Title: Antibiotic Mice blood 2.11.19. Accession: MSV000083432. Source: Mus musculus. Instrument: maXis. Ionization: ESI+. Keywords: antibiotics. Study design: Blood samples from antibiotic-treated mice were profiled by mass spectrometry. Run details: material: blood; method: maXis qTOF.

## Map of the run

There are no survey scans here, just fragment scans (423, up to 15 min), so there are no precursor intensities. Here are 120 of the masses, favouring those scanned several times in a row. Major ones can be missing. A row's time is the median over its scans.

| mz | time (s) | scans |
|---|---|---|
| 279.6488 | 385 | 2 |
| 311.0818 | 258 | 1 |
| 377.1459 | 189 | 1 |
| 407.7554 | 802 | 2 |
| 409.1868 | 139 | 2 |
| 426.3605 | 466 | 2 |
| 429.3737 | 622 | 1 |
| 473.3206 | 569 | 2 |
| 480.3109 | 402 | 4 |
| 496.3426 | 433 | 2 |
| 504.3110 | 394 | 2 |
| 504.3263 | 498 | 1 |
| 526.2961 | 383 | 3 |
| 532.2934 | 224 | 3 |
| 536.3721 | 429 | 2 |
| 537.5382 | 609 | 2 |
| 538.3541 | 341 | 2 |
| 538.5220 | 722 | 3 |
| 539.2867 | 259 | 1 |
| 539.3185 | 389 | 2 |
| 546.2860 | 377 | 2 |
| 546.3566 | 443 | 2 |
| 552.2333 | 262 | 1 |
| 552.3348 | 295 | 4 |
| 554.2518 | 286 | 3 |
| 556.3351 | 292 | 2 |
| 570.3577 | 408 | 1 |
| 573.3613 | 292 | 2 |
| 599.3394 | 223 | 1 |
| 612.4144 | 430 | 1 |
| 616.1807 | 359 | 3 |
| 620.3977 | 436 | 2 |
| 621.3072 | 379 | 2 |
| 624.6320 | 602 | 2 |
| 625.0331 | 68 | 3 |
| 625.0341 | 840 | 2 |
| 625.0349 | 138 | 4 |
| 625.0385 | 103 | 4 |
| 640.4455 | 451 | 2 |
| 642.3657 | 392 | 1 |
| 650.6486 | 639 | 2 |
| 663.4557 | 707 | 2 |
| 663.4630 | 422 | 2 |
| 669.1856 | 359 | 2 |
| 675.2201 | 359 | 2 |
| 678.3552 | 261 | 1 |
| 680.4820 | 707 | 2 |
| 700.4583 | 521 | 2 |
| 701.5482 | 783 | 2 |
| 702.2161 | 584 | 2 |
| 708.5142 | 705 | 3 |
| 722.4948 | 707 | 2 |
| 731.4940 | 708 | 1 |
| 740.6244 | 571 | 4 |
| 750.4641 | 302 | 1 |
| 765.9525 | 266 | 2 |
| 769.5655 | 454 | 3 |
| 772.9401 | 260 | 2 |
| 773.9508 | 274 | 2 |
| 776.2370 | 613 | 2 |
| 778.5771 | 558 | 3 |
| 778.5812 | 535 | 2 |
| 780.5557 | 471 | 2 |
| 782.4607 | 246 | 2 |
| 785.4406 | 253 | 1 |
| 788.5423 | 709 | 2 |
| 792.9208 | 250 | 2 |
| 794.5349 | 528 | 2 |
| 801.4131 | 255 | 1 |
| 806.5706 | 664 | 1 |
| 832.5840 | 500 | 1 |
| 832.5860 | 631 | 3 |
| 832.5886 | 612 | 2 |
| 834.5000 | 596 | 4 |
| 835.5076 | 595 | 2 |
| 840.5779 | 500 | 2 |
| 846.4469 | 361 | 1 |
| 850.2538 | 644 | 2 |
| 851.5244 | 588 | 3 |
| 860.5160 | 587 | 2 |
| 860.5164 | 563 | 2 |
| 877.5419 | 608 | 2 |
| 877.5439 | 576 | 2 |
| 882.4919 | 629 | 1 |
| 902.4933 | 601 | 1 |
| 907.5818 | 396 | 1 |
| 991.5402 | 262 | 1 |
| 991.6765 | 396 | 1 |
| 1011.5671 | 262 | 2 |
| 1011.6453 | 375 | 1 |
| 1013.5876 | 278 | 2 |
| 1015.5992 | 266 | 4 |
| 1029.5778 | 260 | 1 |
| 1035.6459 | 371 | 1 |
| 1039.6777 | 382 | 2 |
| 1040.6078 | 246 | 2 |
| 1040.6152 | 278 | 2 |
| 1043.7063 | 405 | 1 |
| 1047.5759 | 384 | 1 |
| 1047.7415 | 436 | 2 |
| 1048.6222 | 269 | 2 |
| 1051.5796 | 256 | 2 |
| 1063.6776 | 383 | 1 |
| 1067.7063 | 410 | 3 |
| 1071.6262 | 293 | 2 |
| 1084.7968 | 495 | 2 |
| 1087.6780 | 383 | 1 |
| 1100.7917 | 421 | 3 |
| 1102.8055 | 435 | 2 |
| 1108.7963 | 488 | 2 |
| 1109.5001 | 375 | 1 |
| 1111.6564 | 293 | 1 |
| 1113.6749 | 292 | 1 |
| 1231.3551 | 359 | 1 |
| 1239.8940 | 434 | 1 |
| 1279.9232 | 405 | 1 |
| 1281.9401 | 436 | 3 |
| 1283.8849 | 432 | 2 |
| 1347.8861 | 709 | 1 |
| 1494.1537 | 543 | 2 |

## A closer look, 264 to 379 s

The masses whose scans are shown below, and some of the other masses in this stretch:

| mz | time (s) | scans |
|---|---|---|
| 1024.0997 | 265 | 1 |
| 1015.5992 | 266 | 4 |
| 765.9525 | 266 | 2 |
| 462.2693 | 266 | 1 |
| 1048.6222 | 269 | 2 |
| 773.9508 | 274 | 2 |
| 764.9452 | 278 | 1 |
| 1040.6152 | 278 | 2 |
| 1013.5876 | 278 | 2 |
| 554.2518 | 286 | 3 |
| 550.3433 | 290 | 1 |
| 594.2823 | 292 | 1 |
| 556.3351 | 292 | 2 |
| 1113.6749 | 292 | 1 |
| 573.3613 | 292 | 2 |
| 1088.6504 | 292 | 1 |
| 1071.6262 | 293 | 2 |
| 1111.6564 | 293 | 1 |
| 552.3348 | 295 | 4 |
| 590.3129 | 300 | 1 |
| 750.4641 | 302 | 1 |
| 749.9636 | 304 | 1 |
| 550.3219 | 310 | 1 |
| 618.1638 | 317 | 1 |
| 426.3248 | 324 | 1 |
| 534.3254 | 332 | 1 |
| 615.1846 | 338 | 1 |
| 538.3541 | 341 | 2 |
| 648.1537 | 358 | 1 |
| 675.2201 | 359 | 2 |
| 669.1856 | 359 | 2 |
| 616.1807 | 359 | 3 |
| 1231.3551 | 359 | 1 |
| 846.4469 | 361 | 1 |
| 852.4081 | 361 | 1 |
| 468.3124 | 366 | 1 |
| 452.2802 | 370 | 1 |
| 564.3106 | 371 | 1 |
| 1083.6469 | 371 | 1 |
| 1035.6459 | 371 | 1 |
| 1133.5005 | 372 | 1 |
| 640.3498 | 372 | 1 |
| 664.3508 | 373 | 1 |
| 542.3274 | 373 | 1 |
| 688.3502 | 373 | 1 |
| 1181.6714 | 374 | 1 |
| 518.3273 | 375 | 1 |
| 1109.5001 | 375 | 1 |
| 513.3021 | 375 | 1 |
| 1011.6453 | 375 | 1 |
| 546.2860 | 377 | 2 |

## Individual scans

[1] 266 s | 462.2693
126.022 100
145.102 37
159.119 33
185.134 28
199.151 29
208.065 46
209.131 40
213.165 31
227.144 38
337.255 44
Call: Best ion formula, uncertain: C26H40NO4S+. (p = 0.64).
Peaks:
  126.022 C2H8NO3S+
  145.102 C11H13+
  159.119 C9H19S+
  185.134 C14H17+
  199.151 C12H23S+
  208.065 C7H14NO4S+
  209.131 C16H17+
  213.165 C16H21+
  227.144 C16H19O+

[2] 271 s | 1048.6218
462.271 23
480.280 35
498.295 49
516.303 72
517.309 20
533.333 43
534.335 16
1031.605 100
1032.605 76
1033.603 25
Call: Best ion formula, uncertain: C52H94N3O14S2+. Another ion of the same compound would help confirm this. (p = 0.88)

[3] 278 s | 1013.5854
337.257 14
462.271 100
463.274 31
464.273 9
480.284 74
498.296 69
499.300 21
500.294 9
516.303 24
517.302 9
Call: Best ion formula, uncertain: C52H89N2O13S2+. Another ion of the same compound would help confirm this. (p = 0.61).
Peaks:
  500.294 C36H38NO+

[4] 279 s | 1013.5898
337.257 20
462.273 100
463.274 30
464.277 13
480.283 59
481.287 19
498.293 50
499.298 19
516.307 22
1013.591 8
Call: Best ion formula, uncertain: C52H89N2O13S2+. Another ion of the same compound would help confirm this. (p = 0.73)

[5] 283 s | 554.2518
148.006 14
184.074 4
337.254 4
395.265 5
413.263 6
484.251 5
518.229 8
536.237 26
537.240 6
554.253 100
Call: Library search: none. No confident formula. Neutral losses: H2O to 536.237, 2 H2O to 518.229.

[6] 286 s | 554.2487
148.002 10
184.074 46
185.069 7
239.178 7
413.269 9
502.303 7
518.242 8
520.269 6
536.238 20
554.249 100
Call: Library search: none. No confident formula. Neutral losses: H2O to 536.238.

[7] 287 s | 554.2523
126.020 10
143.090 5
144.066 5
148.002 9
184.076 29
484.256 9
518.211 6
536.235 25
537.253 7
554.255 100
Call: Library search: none. No confident formula. Small ions: 144.066 C6H10NO3+.

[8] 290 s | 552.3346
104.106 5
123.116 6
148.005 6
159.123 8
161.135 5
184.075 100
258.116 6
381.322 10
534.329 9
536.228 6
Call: A weak lead: LPC 18:2;O2, C26H50NO9P, [M+H]+. This scan alone may not settle the call. (p = 0.70).
Peaks:
  104.106 C5H14NO+
  123.116 C9H15+

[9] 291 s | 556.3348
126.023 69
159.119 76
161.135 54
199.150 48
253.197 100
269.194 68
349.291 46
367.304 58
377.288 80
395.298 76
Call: Composition C29H50NO7S+; not identified further. (p = 1.00). Likely class: Steroids and steroid derivatives.
Peaks:
  126.023 C2H8NO3S+
  161.135 C9H21S+
  199.150 C12H23S+
  269.194 C16H29OS+
  367.304 C23H43OS+

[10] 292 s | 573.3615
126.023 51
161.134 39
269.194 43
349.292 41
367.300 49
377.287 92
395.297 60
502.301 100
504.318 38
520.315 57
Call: Likely formula C29H49NO7S ([M+NH4]+, ion C29H53N2O7S+). (p = 0.88). Likely class: Steroids and steroid derivatives.
Peaks:
  126.023 C2H8NO3S+
  161.134 C12H17+
  269.194 C16H29OS+
  367.300 C26H39O+
  502.301 C29H44NO4S+

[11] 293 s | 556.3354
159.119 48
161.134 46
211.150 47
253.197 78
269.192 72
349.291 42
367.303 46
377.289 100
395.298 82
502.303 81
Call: Elutes with scan 10, and together they fit one molecule, C29H49NO7S, as [M+NH4]+ there and [M+H]+ here. That would make the ion C29H50NO7S+.
Peaks:
  159.119 C9H19S+
  211.150 C13H23S+
  502.303 C29H44NO4S+

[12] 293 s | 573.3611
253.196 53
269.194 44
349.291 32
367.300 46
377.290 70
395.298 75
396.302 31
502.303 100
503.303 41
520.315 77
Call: Best ion formula, uncertain: C29H53N2O7S+. Another ion of the same compound would help confirm this. (p = 0.72).
Peaks:
  253.196 C19H25+
  269.194 C16H29OS+
  367.300 C26H39O+
  502.303 C29H44NO4S+
  503.303 C26H47O7S+

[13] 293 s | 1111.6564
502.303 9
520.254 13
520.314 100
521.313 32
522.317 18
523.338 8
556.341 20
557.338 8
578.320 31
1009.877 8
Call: Comes out with scan 10, and the two masses fit one molecule, C29H49NO7S, as [M+NH4]+ there and [2M+H]+ here. That would make the ion C58H99N2O14S2+.

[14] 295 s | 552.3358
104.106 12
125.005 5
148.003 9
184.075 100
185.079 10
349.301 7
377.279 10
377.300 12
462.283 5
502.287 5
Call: A weak lead: LPC 18:2;O2, C26H50NO9P, [M+H]+. This scan alone may not settle the call. (p = 0.67).
Peaks:
  104.106 C5H14NO+
  377.279 C20H42O4P+

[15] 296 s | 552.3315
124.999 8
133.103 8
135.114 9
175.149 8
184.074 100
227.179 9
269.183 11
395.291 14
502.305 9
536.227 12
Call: Best ion formula, uncertain: C26H51NO9P+. (p = 0.71).
Peaks:
  124.999 C2H6O4P+
  175.149 C13H19+
  227.179 C17H23+
  395.291 C20H44O5P+

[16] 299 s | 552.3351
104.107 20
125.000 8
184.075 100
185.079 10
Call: A weak lead: LPC 18:2;O2, C26H50NO9P, [M+H]+. (p = 0.88).
Peaks:
  104.107 C5H14NO+
  125.000 C2H6O4P+

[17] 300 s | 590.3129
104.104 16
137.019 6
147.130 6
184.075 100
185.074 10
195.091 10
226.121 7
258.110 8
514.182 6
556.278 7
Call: Best ion formula, uncertain: C28H49NO10P+. (p = 0.67).
Peaks:
  226.121 C8H21NO4P+
  258.110 C8H21NO6P+
Structure candidates for C28H50NO11P [M+H-H2O]+, most likely first:
  2-(prostaglandin G2)-glycero-3-phosphocholine, CCCCCC(C=CC1C2CC(OO2)C1CC=CCCCC(=O)OC(CO)COP(=O)([O-])OCC[N+](C)(C)C)OO 0.28
  other 0.72

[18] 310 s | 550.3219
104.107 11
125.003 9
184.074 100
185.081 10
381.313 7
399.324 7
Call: Likely formula C26H48NO9P ([M+H]+, ion C26H49NO9P+). (p = 0.86). Likely class: Glycerophospholipids.
Peaks:
  104.107 C5H14NO+
  185.081 C9H13O4+
  381.313 C20H46O4P+

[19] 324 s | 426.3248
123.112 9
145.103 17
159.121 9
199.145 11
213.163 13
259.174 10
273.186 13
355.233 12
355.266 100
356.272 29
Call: [M+NH4]+ of C24H40O5; probably cholic acid, CC(CCC(=O)O)C1CCC2C3C(O)CC4CC(O)CCC4(C)C3CC(O)C12C or a near isomer. (p = 0.89). Likely class: Steroids and steroid derivatives.
Peaks:
  213.163 C16H21+
  355.266 C24H35O2+
Structure candidates for C24H40O5 [M+NH4]+, most likely first:
  cholic acid, CC(CCC(=O)O)C1CCC2C3C(O)CC4CC(O)CCC4(C)C3CC(O)C12C 0.28
  avicholic acid, CC(CCC(=O)O)C1C(O)CC2C3C(O)CC4CC(O)CCC4(C)C3CCC21C 0.07
  1beta,3alpha,7alpha-Trihydroxy-5beta-cholan-24-oic Acid, CC(CCC(=O)O)C1CCC2C3C(O)CC4CC(O)CC(O)C4(C)C3CCC12C 0.06
  CC(C(=O)O)C(C)C1CCC2C3C(O)CC4CC(O)CCC4(C)C3CC(O)C12C 0.04
  other 0.55

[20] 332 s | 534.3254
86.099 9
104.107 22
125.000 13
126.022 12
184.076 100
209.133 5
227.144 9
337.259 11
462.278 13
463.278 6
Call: Best ion formula, uncertain: C26H49NO8P+. This scan alone may not settle the call. (p = 0.72).
Peaks:
  104.107 C5H14NO+
  125.000 C2H6O4P+
  209.133 C16H17+
  227.144 C16H19O+
  462.278 C26H41NO4P+

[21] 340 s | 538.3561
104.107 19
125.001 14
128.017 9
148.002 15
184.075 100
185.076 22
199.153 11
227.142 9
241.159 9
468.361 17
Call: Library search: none. No confident formula. Small ions: 104.107 C5H14NO+.

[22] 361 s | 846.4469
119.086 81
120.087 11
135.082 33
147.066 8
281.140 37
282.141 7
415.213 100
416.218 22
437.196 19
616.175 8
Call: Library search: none. No confident formula. Small ions: 135.082 C9H11O+, 119.086 C9H11+.

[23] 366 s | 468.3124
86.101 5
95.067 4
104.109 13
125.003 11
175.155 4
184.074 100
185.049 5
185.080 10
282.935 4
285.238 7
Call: Composition C22H47NO7P+; not identified further. (p = 0.97). Likely class: Glycerophospholipids. This scan alone may not settle the call.
Peaks:
  185.080 C9H13O4+

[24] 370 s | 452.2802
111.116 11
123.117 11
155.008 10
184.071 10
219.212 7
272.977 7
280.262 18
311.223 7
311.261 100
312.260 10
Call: Composition C21H43NO7P+; not identified further. (p = 0.94). Likely class: Glycerophospholipids.
Peaks:
  111.116 C8H15+
  123.117 C9H15+
  219.212 C16H27+
  280.262 C18H34NO+
  311.223 C18H31O4+
  311.261 C19H35O3+

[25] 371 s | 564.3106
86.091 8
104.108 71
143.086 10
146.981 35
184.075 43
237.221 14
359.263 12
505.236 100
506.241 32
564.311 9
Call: Probably LPC 20:5, C28H48NO7P, as [M+Na]+. (p = 0.71).
Peaks:
  104.108 C5H14NO+
  143.086 C11H11+
  146.981 C2H5NaO4P+
  505.236 C25H39NaO7P+
  564.311 C28H48NNaO7P+ (precursor)

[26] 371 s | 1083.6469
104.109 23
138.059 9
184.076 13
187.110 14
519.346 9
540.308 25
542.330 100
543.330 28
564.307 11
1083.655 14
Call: Appears at about the same time as scan 25, and the two masses fit one molecule, C28H48NO7P, as [M+Na]+ there and [2M+H]+ here. The ion is then C56H97N2O14P2+.

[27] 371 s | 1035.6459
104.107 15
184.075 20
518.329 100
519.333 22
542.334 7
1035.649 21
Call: Best ion formula, uncertain: C52H97N2O14P2+. (p = 0.76). Likely class: Glycerophospholipids.
Peaks:
  104.107 C5H14NO+
  1035.649 C52H97N2O14P2+ (precursor)

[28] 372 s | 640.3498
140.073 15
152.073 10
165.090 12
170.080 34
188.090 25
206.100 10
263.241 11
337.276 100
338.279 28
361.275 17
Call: [M+H]+ of C29H54NO12P; a weak lead is CCCCCC=CCC=CCCCCCCCC(=O)OCC(O)COP(=O)(O)OCCNCC1(O)OCC(O)C(O)C1O or something close to it. (p = 0.51). Likely class: Glycerophospholipids.
Peaks:
  165.090 C10H13O2+
  170.080 C8H12NO3+
  337.276 C21H37O3+
  361.275 C23H37O3+
Structure candidates for C29H54NO12P [M+H]+, most likely first:
  CCCCCC=CCC=CCCCCCCCC(=O)OCC(O)COP(=O)(O)OCCNCC1(O)OCC(O)C(O)C1O 0.30
  CCCCCC=CCC=CCCCCCCCC(=O)OC(CO)COP(=O)(O)OCCNCC1(O)OCC(O)C(O)C1O 0.21
  Hexosyl LPE 18:2, CCCCCC=CCC=CCCCCCCCC(=O)OC(CO)COP(=O)(O)OCCNC1OC(CO)C(O)C(O)C1O 0.16
  other 0.33

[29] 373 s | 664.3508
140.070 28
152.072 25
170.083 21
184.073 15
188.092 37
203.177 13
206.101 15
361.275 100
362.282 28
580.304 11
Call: Likely formula C31H54NO12P ([M+H]+, ion C31H55NO12P+). (p = 0.74).
Peaks:
  140.070 C7H10NO2+
  152.072 C8H10NO2+
  188.092 C8H14NO4+
  206.101 C8H16NO5+
  361.275 C23H37O3+
  580.304 C30H47NO8P+
Structure candidates for C31H54NO12P [M+H]+, most likely first:
  CCCCCC=CCC=CCC=CCC=CCCCC(=O)OC(CO)COP(=O)(O)OCCNCC1(O)OCC(O)C(O)C1O (in silico) 0.13
  CCCCCC=CCC=CCC=CCC=CCCCC(=O)OCC(O)COP(=O)(O)OCCNCC1(O)OCC(O)C(O)C1O (in silico) 0.06
  other 0.81

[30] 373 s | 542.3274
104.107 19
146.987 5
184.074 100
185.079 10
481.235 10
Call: Elutes with scan 25, and the two masses fit one molecule, C28H48NO7P, as [M+Na]+ there and [M+H]+ here. So this ion is probably C28H49NO7P+.
Peaks:
  104.107 C5H14NO+

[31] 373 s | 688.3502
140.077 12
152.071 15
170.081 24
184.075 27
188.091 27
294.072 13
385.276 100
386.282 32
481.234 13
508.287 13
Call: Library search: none. No confident formula. Neutral losses: C6H12O6 to 508.287. Small ions: 152.071 C8H10NO2+.

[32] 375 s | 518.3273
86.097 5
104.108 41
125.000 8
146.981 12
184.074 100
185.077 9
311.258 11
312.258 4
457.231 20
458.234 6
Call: Composition C26H49NO7P+; not identified further. (p = 1.00). Likely class: Glycerophospholipids.
Peaks:
  86.097 C5H12N+
  104.108 C5H14NO+
  125.000 C2H6O4P+
  311.258 C19H35O3+

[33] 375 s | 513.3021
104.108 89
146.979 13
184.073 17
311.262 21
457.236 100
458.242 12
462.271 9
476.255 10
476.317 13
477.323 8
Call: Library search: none. Ranked ion formulas (unconfirmed): C26H45N2O6S+, score 0.10. Neutral losses: C4H8 to 457.236. Small ions: 104.108 C5H14NO+.

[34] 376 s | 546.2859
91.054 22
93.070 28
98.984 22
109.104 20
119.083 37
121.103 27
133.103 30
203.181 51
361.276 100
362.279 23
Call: Probably LPS 20:4, C26H44NO9P, as [M+H]+. (p = 0.87).
Peaks:
  91.054 C7H7+
  93.070 C7H9+
  98.984 H4O4P+
  203.181 C15H23+
  361.276 C23H37O3+

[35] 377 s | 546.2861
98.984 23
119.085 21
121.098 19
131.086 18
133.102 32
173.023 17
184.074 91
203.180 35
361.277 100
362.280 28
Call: Likely formula C26H44NO9P ([M+H]+, ion C26H45NO9P+). (p = 0.76). Likely class: Glycerophospholipids.
Peaks:
  98.984 H4O4P+
  119.085 C9H11+
  131.086 C10H11+
  133.102 C10H13+
  203.180 C15H23+
  361.277 C23H37O3+

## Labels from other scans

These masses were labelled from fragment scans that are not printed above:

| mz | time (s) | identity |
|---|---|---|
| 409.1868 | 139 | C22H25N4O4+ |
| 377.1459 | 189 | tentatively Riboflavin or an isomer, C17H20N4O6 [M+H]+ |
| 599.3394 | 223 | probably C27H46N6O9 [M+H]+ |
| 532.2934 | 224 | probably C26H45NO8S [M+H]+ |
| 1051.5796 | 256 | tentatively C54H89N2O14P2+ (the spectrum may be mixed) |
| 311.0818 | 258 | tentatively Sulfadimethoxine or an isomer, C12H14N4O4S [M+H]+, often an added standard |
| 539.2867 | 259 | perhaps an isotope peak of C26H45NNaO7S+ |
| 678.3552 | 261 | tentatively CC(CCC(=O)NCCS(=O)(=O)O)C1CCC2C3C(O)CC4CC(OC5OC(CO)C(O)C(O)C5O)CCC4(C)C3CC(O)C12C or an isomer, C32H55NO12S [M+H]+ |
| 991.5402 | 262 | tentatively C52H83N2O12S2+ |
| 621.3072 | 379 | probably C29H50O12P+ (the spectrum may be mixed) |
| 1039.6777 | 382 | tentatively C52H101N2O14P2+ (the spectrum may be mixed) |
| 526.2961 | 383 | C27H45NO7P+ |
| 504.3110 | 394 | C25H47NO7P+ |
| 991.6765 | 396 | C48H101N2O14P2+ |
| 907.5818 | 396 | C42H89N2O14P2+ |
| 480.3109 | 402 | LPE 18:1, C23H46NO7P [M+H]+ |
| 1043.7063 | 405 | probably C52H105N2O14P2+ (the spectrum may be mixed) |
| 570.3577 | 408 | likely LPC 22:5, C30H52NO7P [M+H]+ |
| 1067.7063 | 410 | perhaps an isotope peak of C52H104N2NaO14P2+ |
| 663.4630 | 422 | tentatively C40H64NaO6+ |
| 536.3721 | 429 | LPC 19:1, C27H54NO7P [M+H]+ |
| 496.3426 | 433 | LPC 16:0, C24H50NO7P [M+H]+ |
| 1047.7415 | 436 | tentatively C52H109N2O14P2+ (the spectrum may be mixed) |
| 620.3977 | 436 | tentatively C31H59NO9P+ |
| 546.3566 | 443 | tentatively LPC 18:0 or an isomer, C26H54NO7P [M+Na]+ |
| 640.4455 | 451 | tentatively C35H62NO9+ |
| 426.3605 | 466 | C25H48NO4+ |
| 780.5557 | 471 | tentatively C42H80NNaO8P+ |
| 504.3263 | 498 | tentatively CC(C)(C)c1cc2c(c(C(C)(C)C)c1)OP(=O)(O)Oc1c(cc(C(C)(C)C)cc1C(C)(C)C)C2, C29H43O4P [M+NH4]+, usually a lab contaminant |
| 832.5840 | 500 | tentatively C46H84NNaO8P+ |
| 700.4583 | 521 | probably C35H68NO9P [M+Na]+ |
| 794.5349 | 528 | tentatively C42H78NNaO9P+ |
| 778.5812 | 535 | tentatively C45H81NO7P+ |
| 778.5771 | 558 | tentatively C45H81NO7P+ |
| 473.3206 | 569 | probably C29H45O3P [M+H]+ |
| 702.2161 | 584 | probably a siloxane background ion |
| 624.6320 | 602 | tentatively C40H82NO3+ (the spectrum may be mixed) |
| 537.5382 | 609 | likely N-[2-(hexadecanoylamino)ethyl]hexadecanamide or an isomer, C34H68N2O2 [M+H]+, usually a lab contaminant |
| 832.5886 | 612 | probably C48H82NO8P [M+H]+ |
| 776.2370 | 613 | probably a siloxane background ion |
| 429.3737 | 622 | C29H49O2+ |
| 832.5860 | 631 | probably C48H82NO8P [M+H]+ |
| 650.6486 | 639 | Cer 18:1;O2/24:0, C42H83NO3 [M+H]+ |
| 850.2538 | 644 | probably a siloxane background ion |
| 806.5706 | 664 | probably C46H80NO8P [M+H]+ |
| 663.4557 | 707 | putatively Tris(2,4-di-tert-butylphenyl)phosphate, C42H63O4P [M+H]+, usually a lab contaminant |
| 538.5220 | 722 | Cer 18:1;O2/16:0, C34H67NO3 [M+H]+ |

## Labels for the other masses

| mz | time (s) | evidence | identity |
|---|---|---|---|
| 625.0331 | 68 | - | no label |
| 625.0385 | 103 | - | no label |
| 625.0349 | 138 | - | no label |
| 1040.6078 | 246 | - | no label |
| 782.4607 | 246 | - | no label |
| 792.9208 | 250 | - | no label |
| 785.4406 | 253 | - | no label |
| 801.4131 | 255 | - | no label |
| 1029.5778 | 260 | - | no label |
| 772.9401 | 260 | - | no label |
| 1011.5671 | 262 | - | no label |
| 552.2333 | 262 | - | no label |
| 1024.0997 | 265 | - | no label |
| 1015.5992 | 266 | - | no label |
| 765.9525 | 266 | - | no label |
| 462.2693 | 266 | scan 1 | tentatively C26H40NO4S+ |
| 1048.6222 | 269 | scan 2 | tentatively C52H94N3O14S2+ |
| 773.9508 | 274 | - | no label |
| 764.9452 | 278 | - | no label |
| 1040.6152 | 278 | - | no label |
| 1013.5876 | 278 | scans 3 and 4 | tentatively C52H89N2O13S2+ |
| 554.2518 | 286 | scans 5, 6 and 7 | no label |
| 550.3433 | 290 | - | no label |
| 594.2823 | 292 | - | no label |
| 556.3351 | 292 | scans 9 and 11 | probably C29H49NO7S [M+H]+ |
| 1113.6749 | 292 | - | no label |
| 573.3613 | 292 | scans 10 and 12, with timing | probably [M+NH4]+ of the molecule that gives 556.3351 (C29H49NO7S) |
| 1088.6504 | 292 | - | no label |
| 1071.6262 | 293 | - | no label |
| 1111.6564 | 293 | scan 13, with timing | probably [2M+H]+ of the molecule that gives 556.3351 (C29H49NO7S) |
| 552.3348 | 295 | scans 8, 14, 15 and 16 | tentatively LPC 18:2;O2, C26H50NO9P [M+H]+ |
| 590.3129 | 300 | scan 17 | tentatively C28H49NO10P+ |
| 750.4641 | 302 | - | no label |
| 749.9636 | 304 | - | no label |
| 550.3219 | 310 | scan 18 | probably C26H48NO9P [M+H]+ |
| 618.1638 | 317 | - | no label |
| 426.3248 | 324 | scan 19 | likely cholic acid or an isomer, C24H40O5 [M+NH4]+ |
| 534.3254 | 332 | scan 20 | tentatively C26H49NO8P+ |
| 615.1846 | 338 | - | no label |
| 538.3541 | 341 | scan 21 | no label |
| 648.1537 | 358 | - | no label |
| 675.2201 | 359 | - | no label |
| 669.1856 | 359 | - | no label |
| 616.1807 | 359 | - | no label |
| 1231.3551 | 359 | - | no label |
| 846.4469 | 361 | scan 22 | no label |
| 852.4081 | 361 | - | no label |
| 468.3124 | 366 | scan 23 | probably C22H47NO7P+ |
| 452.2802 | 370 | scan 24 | C21H43NO7P+ |
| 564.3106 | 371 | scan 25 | likely LPC 20:5, C28H48NO7P [M+Na]+ |
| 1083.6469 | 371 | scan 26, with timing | probably [2M+H]+ of the molecule that gives 564.3106 (likely LPC 20:5) |
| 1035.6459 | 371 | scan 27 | tentatively C52H97N2O14P2+ |
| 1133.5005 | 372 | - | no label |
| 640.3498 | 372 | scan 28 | tentatively CCCCCC=CCC=CCCCCCCCC(=O)OCC(O)COP(=O)(O)OCCNCC1(O)OCC(O)C(O)C1O or an isomer, C29H54NO12P [M+H]+ |
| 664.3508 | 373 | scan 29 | probably C31H54NO12P [M+H]+ |
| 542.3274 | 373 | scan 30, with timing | probably [M+H]+ of the molecule that gives 564.3106 (likely LPC 20:5) |
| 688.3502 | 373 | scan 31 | no label |
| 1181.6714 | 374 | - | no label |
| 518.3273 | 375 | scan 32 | C26H49NO7P+ |
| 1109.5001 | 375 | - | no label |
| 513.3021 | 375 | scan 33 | no label |
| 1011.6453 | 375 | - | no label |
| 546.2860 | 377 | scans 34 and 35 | likely LPS 20:4, C26H44NO9P [M+H]+ |
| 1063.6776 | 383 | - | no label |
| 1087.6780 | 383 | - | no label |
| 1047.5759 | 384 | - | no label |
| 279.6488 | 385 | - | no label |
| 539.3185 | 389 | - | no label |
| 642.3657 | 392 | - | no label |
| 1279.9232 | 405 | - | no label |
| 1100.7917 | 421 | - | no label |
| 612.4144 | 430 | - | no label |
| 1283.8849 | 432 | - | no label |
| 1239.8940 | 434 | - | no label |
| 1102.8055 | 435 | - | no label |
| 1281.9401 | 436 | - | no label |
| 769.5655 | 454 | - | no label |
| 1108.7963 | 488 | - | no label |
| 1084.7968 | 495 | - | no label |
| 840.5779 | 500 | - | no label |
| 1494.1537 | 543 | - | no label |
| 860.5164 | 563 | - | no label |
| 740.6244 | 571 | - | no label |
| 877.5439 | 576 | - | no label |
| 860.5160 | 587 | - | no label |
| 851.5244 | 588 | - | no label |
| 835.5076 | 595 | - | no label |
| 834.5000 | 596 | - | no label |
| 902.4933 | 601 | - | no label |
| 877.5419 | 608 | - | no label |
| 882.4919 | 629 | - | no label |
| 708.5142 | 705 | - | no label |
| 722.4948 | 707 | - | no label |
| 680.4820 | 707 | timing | probably [M+NH4]+ of the molecule that gives 663.4557 (putatively Tris(2,4-di-tert-butylphenyl)phosphate), usually a lab contaminant |
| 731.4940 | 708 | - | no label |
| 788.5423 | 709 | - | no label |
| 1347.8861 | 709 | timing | probably [2M+Na]+ of the molecule that gives 663.4557 (putatively Tris(2,4-di-tert-butylphenyl)phosphate), usually a lab contaminant |
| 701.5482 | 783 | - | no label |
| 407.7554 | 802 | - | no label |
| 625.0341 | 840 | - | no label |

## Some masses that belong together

- At 292 s, 3 masses probably come from one molecule, C29H49NO7S: 556.3351 [M+H]+, 573.3613 [M+NH4]+ and 1111.6564 [2M+H]+.
- At 371 s, 3 masses probably come from one molecule, likely LPC 20:5 (C28H48NO7P): 564.3106 [M+Na]+, 542.3274 [M+H]+ and 1083.6469 [2M+H]+.
- At 707 s, 3 masses probably come from one molecule, putatively Tris(2,4-di-tert-butylphenyl)phosphate (C42H63O4P), usually a lab contaminant: 663.4557 [M+H]+, 680.4820 [M+NH4]+ and 1347.8861 [2M+Na]+.